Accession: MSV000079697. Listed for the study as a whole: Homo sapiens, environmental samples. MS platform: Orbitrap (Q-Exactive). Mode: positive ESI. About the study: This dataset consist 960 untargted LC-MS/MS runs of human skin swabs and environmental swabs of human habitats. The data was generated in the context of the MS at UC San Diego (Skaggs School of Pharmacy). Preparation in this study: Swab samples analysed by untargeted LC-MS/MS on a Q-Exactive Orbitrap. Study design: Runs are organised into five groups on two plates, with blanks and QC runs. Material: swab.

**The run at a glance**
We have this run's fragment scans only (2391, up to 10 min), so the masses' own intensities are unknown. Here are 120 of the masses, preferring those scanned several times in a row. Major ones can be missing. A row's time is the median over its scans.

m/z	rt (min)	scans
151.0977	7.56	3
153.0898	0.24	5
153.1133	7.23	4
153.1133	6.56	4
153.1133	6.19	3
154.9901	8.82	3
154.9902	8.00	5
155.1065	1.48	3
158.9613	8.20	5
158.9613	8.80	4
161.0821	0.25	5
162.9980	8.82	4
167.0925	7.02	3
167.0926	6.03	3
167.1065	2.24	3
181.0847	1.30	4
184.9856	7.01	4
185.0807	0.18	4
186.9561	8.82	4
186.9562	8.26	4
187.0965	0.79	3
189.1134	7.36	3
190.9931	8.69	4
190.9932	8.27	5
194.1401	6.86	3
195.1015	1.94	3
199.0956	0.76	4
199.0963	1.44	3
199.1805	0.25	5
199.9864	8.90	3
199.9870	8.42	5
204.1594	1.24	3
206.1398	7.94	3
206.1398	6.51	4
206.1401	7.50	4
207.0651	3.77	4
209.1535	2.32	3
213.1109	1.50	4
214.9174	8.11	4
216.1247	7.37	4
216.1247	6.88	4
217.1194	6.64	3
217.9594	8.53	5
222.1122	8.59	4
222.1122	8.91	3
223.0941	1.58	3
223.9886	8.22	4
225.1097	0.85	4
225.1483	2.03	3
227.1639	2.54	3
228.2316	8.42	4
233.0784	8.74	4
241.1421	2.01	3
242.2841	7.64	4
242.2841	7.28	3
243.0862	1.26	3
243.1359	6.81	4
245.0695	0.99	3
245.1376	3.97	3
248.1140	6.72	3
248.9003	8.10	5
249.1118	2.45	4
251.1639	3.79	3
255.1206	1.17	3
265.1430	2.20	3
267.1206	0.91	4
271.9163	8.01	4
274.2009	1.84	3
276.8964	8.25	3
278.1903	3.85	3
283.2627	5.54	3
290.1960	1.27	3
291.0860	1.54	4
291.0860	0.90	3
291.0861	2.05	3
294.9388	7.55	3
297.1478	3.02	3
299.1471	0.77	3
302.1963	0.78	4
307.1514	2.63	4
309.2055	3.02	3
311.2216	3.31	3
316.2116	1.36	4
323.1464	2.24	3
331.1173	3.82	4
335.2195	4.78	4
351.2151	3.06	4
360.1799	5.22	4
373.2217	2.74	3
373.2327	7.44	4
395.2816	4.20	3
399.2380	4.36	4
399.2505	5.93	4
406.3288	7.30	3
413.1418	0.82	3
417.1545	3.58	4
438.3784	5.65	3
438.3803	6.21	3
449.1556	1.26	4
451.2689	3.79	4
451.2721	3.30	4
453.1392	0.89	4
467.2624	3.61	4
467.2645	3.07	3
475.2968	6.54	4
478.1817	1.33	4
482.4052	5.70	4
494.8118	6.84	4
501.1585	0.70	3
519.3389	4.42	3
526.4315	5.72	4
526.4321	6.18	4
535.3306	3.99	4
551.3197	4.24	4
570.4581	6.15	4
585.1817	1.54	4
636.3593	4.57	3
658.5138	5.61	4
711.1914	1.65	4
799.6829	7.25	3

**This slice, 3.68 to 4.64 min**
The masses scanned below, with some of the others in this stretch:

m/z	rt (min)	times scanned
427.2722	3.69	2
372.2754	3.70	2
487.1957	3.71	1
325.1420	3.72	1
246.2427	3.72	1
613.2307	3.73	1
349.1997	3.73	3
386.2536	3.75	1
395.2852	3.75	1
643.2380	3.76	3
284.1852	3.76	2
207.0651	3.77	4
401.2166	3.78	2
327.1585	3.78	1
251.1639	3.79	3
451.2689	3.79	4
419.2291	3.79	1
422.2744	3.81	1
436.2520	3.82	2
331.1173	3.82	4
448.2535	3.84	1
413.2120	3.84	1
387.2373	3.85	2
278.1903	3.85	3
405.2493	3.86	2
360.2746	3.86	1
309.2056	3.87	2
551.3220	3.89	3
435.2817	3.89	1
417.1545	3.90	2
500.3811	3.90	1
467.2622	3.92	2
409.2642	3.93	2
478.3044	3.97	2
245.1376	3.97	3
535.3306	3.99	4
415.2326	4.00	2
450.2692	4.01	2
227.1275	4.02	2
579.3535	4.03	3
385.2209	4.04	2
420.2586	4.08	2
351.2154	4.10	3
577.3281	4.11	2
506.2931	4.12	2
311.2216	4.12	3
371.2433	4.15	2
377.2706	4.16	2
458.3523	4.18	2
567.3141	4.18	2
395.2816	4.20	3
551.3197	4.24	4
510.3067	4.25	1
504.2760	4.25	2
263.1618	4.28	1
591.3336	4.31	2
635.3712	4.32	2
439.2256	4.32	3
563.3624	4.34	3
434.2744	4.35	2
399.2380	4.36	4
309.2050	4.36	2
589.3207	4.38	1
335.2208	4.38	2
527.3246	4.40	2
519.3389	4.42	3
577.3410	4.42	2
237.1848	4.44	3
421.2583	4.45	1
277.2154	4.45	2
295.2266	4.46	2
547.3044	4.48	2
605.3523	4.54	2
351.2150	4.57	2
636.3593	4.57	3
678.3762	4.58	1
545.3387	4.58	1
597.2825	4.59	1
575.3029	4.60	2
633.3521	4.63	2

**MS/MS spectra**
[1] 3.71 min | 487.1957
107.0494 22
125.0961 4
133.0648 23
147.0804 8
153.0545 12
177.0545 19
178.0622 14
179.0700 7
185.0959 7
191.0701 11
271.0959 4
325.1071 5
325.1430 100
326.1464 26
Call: Ion formula probably C26H31O9+. A better scan would help confirm this. Confidence 0.73.
Peaks: 107.0494 = C7H7O+ | 133.0648 = C9H9O+ | 147.0804 = C10H11O+ | 153.0545 = C8H9O3+ | 177.0545 = C10H9O3+ | 178.0622 = C10H10O3+• | 179.0700 = C10H11O3+ | 185.0959 = C13H13O+ | 191.0701 = C11H11O3+ | 325.1071 = C19H17O5+ | 325.1430 = C20H21O4+

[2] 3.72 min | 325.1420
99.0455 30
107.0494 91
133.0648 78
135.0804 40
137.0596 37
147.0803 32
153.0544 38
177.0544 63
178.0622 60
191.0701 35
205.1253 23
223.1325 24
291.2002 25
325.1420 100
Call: Ion formula probably C20H21O4+. A better scan would help confirm this. Confidence 0.72.
Peaks: 107.0494 = C7H7O+ | 133.0648 = C9H9O+ | 137.0596 = C8H9O2+ | 147.0803 = C10H11O+ | 153.0544 = C8H9O3+ | 177.0544 = C10H9O3+ | 178.0622 = C10H10O3+• | 191.0701 = C11H11O3+ | 325.1420 = precursor

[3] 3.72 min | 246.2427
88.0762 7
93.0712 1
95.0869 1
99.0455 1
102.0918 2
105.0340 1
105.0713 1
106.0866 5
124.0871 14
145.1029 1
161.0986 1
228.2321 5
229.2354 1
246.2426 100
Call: Composition C14H32NO2+; not identified further. Confidence 0.97.
Peaks: 228.2321 = C14H30NO+ (H2O lost) | 246.2426 = precursor

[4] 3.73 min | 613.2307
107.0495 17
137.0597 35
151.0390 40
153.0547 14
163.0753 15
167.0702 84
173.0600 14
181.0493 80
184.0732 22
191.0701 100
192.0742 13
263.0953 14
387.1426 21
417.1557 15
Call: Candidate ion formulas, none certain: C29H41O12S+ 0.23. Small ions: 153.0547 C8H9O3+, 107.0495 C7H7O+.

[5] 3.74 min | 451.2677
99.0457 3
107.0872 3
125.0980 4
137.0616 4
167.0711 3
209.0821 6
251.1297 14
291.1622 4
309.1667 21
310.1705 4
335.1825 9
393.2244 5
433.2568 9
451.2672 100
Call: Neutral losses: H2O to 433.2568.

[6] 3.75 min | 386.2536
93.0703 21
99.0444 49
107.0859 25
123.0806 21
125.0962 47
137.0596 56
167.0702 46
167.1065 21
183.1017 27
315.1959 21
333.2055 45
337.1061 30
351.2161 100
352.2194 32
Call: Likely formula C20H32O6 ([M+NH4]+, ion C20H36NO6+). A better scan would help confirm this. Confidence 0.90.
Peaks: 93.0703 = C7H9+ | 99.0444 = C5H7O2+ | 107.0859 = C8H11+ | 137.0596 = C8H9O2+ | 167.0702 = C9H11O3+ | 167.1065 = C10H15O2+ | 183.1017 = C10H15O3+ | 315.1959 = C20H27O3+ | 333.2055 = C20H29O4+ (2 H2O + NH3 lost) | 351.2161 = C20H31O5+ (H2O + NH3 lost)

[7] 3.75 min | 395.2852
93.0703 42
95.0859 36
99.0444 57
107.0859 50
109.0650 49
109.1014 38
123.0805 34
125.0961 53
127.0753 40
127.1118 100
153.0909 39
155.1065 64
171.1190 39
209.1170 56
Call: Small ions: 155.1065 C9H15O2+, 127.1118 C8H15O+, 127.0753 C7H11O2+, 109.1014 C8H13+, 109.0650 C7H9O+, 107.0859 C8H11+, 99.0444 C5H7O2+, 95.0859 C7H11+, 93.0703 C7H9+.

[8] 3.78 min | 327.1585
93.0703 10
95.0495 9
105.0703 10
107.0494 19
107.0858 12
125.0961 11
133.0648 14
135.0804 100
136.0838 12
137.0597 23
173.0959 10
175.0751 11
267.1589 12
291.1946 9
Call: Likely formula C20H22O4 ([M+H]+, ion C20H23O4+). Confidence 0.84.
Peaks: 93.0703 = C7H9+ | 95.0495 = C6H7O+ | 105.0703 = C8H9+ | 107.0494 = C7H7O+ | 107.0858 = C8H11+ | 133.0648 = C9H9O+ | 137.0597 = C8H9O2+ | 173.0959 = C12H13O+ | 175.0751 = C11H11O2+

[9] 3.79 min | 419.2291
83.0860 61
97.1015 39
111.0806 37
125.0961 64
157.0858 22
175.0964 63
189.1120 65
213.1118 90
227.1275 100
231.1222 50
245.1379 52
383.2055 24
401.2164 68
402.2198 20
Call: Ion formula probably C20H35O9+.
Peaks: 83.0860 = C6H11+ | 97.1015 = C7H13+ | 111.0806 = C7H11O+ | 157.0858 = C8H13O3+ | 175.0964 = C8H15O4+ | 189.1120 = C9H17O4+ | 213.1118 = C11H17O4+ | 227.1275 = C12H19O4+ | 231.1222 = C11H19O5+ | 245.1379 = C12H21O5+ | 383.2055 = C20H31O7+ (2 H2O lost) | 401.2164 = C20H33O8+ (H2O lost)

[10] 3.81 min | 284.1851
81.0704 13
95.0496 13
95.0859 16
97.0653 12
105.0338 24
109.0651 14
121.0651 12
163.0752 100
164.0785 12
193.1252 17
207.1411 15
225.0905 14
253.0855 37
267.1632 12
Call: Likely formula C15H22O4 ([M+NH4]+, ion C15H26NO4+). Much of the strong signal is not assigned to this ion.

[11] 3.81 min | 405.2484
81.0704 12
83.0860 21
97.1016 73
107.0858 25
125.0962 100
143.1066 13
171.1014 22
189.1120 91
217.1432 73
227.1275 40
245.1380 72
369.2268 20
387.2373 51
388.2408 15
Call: Ion formula probably C20H37O8+.
Peaks: 81.0704 = C6H9+ | 83.0860 = C6H11+ | 97.1016 = C7H13+ | 107.0858 = C8H11+ | 143.1066 = C8H15O2+ | 171.1014 = C9H15O3+ | 189.1120 = C9H17O4+ | 217.1432 = C11H21O4+ | 227.1275 = C12H19O4+ | 245.1380 = C12H21O5+ | 369.2268 = C20H33O6+ (2 H2O lost) | 387.2373 = C20H35O7+ (H2O lost)

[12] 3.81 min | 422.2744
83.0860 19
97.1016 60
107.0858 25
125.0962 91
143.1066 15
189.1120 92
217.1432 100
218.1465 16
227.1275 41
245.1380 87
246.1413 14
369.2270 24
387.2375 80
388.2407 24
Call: Ion formula probably C20H40NO8+.
Peaks: 83.0860 = C6H11+ | 97.1016 = C7H13+ | 107.0858 = C8H11+ | 143.1066 = C8H15O2+ | 189.1120 = C9H17O4+ | 217.1432 = C11H21O4+ | 227.1275 = C12H19O4+ | 245.1380 = C12H21O5+ | 369.2270 = C20H33O6+ (2 H2O + NH3 lost) | 387.2375 = C20H35O7+ (H2O + NH3 lost)

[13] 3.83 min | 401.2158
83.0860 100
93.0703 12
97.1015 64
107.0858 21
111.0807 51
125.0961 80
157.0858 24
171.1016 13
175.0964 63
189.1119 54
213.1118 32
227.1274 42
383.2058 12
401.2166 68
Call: Ion formula probably C20H33O8+. Confidence 0.70.
Peaks: 83.0860 = C6H11+ | 93.0703 = C7H9+ | 97.1015 = C7H13+ | 107.0858 = C8H11+ | 111.0807 = C7H11O+ | 157.0858 = C8H13O3+ | 171.1016 = C9H15O3+ | 175.0964 = C8H15O4+ | 189.1119 = C9H17O4+ | 213.1118 = C11H17O4+ | 227.1274 = C12H19O4+ | 383.2058 = C20H31O7+ (H2O lost) | 401.2166 = precursor

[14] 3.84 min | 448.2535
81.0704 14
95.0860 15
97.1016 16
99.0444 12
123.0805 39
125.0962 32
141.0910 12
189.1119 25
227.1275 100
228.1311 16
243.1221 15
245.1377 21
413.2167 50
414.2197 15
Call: Ion formula probably C21H38NO9+.
Peaks: 81.0704 = C6H9+ | 95.0860 = C7H11+ | 97.1016 = C7H13+ | 99.0444 = C5H7O2+ | 141.0910 = C8H13O2+ | 189.1119 = C9H17O4+ | 227.1275 = C12H19O4+ | 243.1221 = C12H19O5+ | 245.1377 = C12H21O5+ | 413.2167 = C21H33O8+ (H2O + NH3 lost)

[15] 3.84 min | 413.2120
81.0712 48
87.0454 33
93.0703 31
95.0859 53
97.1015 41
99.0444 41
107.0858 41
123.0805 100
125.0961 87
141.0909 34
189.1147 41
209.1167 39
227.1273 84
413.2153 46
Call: Candidate ion formulas, none certain: C16H33N2O10+ 0.15. Small ions: 141.0909 C8H13O2+, 107.0858 C8H11+, 99.0444 C5H7O2+, 97.1015 C7H13+, 95.0859 C7H11+, 93.0703 C7H9+.

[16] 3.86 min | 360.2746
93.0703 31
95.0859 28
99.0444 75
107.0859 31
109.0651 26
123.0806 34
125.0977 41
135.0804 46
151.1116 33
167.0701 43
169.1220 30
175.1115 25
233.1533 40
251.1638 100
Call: Ion formula probably C19H38NO5+. This spectrum alone may not be enough to confirm it. Confidence 0.52.
Peaks: 93.0703 = C7H9+ | 95.0859 = C7H11+ | 99.0444 = C5H7O2+ | 107.0859 = C8H11+ | 109.0651 = C7H9O+ | 151.1116 = C10H15O+ | 167.0701 = C9H11O3+ | 169.1220 = C10H17O2+ | 175.1115 = C12H15O+

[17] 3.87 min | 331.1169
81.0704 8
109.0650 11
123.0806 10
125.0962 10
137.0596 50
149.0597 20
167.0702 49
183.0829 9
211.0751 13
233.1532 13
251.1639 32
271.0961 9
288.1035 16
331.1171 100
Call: Likely formula C18H18O6 ([M+H]+, ion C18H19O6+). Confidence 0.78.
Peaks: 81.0704 = C6H9+ | 109.0650 = C7H9O+ | 137.0596 = C8H9O2+ | 149.0597 = C9H9O2+ | 167.0702 = C9H11O3+ | 211.0751 = C14H11O2+ | 271.0961 = C16H15O4+ (C2H4O2 lost) | 331.1171 = precursor

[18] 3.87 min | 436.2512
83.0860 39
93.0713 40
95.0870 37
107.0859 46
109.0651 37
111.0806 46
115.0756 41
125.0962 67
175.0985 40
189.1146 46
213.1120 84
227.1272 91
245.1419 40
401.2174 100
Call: Small ions: 115.0756 C6H11O2+, 111.0806 C7H11O+, 109.0651 C7H9O+, 107.0859 C8H11+, 83.0860 C6H11+.

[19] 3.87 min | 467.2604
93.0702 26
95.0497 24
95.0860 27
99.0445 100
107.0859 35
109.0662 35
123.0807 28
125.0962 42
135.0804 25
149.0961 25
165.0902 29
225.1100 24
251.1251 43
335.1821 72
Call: Small ions: 107.0859 C8H11+, 99.0445 C5H7O2+, 95.0860 C7H11+, 93.0702 C7H9+.

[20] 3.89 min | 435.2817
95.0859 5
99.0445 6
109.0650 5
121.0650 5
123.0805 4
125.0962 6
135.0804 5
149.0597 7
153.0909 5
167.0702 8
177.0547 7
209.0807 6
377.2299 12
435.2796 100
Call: Small ions: 121.0650 C8H9O+, 109.0650 C7H9O+, 99.0445 C5H7O2+, 95.0859 C7H11+.

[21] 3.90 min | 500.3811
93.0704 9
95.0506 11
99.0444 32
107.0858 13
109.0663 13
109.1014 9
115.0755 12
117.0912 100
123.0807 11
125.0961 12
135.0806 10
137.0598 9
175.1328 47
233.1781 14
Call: Tentatively PPG (8), CC(O)COC(C)COC(C)COC(C)COC(C)COC(C)COC(C)COC(C)CO or a related isomer (C24H50O9, [M+NH4]+). Confidence 0.57.
Peaks: 93.0704 = C7H9+ | 99.0444 = C5H7O2+ | 107.0858 = C8H11+ | 109.1014 = C8H13+ | 115.0755 = C6H11O2+ | 117.0912 = C6H13O2+ | 137.0598 = C8H9O2+ | 175.1328 = C9H19O3+ | 233.1781 = C15H23NO+•
Candidates for C24H50O9 [M+NH4]+, with the chance of each: PPG (8), CC(O)COC(C)COC(C)COC(C)COC(C)COC(C)COC(C)COC(C)CO, p=0.22 | CC(O)COC(C)COC(C)COC(C)COCC(C)OCC(C)OCC(C)OCC(C)O, p=0.04 | OCCCOCCCOCCCOCCCOCCCOCCCOCCCOCCCO, p=0.03 | not listed, p=0.71

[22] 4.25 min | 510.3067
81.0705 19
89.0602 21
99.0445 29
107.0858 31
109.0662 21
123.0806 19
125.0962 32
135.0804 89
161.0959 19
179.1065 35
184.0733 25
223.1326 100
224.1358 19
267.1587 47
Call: Tentatively CC(C)(c1ccc(OCCOCCOCCO)cc1)c1ccc(OCCOCCOCCO)cc1 or a related isomer (C27H40O8, [M+NH4]+). Confidence 0.51.
Peaks: 81.0705 = C6H9+ | 99.0445 = C5H7O2+ | 107.0858 = C8H11+ | 161.0959 = C11H13O+ | 179.1065 = C11H15O2+ | 223.1326 = C13H19O3+ | 267.1587 = C15H23O4+
Candidates for C27H40O8 [M+NH4]+, with the chance of each: CC(C)(c1ccc(OCCOCCOCCO)cc1)c1ccc(OCCOCCOCCO)cc1, p=0.35 | not listed, p=0.65

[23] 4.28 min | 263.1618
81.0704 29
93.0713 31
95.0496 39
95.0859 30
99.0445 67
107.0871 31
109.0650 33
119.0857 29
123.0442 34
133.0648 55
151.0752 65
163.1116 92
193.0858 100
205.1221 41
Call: Small ions: 109.0650 C7H9O+, 99.0445 C5H7O2+, 95.0859 C7H11+, 95.0496 C6H7O+, 81.0704 C6H9+.

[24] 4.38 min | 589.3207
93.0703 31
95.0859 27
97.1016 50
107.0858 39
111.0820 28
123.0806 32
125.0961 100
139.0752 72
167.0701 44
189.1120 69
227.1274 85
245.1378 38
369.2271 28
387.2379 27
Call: Ion formula probably C29H49O12+. Another ion of the same compound would help confirm this. Confidence 0.82.
Peaks: 93.0703 = C7H9+ | 95.0859 = C7H11+ | 97.1016 = C7H13+ | 107.0858 = C8H11+ | 139.0752 = C8H11O2+ | 167.0701 = C9H11O3+ | 189.1120 = C9H17O4+ | 227.1274 = C12H19O4+ | 245.1378 = C12H21O5+ | 369.2271 = C20H33O6+ | 387.2379 = C20H35O7+

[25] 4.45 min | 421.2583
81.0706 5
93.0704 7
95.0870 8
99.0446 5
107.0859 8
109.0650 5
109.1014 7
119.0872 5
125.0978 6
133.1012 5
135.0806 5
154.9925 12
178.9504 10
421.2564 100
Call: Ion formula probably C24H37O6+. A better scan would help confirm this.

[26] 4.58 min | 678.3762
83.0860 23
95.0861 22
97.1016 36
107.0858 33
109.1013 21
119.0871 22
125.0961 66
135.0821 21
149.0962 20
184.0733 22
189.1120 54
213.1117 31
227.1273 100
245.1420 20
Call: Small ions: 109.1013 C8H13+, 107.0858 C8H11+, 97.1016 C7H13+, 95.0861 C7H11+, 83.0860 C6H11+.

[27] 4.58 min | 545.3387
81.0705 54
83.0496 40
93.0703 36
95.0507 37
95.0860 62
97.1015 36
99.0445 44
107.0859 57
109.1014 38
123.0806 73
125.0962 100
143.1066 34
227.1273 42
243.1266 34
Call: Small ions: 143.1066 C8H15O2+, 109.1014 C8H13+, 107.0859 C8H11+, 99.0445 C5H7O2+, 97.1015 C7H13+, 95.0860 C7H11+, 93.0703 C7H9+, 83.0496 C5H7O+.

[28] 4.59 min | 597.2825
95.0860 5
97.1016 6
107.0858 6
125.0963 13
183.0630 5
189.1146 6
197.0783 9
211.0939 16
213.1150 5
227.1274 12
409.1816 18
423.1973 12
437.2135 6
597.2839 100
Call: Small ions: 107.0858 C8H11+, 97.1016 C7H13+, 95.0860 C7H11+.

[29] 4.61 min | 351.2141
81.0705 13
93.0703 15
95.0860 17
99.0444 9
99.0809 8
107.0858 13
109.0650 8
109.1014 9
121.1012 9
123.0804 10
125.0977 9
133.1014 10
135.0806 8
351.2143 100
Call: Ion formula probably C18H32NaO5+. Confidence 0.58.
Peaks: 81.0705 = C6H9+ | 93.0703 = C7H9+ | 95.0860 = C7H11+ | 99.0444 = C5H7O2+ | 99.0809 = C6H11O+ | 107.0858 = C8H11+ | 109.0650 = C7H9O+ | 109.1014 = C8H13+ | 351.2143 = precursor

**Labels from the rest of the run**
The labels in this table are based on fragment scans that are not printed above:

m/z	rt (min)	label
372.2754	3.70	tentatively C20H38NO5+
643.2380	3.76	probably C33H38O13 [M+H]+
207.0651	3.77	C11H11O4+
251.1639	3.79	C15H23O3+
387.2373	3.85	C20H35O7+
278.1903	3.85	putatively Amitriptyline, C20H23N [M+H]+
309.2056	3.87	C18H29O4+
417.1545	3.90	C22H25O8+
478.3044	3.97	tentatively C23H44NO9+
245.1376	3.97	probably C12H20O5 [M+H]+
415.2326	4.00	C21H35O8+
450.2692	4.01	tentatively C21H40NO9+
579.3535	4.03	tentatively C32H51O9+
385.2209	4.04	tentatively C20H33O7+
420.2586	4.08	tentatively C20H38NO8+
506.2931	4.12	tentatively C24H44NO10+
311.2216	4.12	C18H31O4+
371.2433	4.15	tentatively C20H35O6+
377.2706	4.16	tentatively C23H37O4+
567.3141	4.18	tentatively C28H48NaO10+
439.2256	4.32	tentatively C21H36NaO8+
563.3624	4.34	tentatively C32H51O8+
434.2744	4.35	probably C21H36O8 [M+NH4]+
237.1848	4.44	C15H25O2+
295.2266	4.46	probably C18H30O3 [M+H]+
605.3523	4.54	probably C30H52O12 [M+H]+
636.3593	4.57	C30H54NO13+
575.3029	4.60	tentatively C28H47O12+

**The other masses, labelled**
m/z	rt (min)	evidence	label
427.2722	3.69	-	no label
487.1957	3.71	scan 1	tentatively C26H31O9+
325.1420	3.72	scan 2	tentatively C20H21O4+
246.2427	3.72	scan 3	C14H32NO2+
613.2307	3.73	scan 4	no label
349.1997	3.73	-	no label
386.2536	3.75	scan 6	probably C20H32O6 [M+NH4]+
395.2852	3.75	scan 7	no label
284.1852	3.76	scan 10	probably C15H22O4 [M+NH4]+ (the spectrum may be mixed)
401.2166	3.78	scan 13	tentatively C20H33O8+
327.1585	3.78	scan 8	probably C20H22O4 [M+H]+
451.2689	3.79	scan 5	no label
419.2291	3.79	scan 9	tentatively C20H35O9+
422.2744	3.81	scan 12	tentatively C20H40NO8+
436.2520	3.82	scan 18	no label
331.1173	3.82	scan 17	probably C18H18O6 [M+H]+
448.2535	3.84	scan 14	tentatively C21H38NO9+
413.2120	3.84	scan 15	no label
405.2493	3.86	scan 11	tentatively C20H37O8+
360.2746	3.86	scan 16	tentatively C19H38NO5+
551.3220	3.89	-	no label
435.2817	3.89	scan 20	no label
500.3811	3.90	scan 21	tentatively PPG (8) or an isomer, C24H50O9 [M+NH4]+, usually a lab contaminant
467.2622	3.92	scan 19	no label
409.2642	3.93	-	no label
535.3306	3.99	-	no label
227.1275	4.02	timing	probably [M+H-H2O]+ of the molecule that gives 245.1376 (C12H20O5)
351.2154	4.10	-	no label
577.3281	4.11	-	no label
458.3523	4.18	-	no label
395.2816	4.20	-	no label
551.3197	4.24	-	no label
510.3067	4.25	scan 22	tentatively CC(C)(c1ccc(OCCOCCOCCO)cc1)c1ccc(OCCOCCOCCO)cc1 or an isomer, C27H40O8 [M+NH4]+, usually a lab contaminant
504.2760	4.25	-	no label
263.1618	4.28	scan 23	no label
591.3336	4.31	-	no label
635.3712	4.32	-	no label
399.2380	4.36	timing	probably [M+H-H2O]+ of the molecule that gives 434.2744 (C21H36O8)
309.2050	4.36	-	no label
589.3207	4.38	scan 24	tentatively C29H49O12+
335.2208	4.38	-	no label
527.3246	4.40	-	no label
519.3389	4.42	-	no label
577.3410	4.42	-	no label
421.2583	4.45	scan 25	tentatively C24H37O6+
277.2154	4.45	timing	probably [M+H-H2O]+ of the molecule that gives 295.2266 (C18H30O3)
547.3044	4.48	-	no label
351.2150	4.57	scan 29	tentatively C18H32NaO5+
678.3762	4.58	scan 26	no label
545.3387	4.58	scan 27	no label
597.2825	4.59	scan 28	no label
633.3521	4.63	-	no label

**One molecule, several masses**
- At 3.97 min, 2 masses probably come from one molecule, C12H20O5: 245.1376 [M+H]+ and 227.1275 [M+H-H2O]+.
- At 4.35 min, 2 masses probably come from one molecule, C21H36O8: 434.2744 [M+NH4]+ and 399.2380 [M+H-H2O]+.
- At 4.46 min, 2 masses probably come from one molecule, C18H30O3: 295.2266 [M+H]+ and 277.2154 [M+H-H2O]+.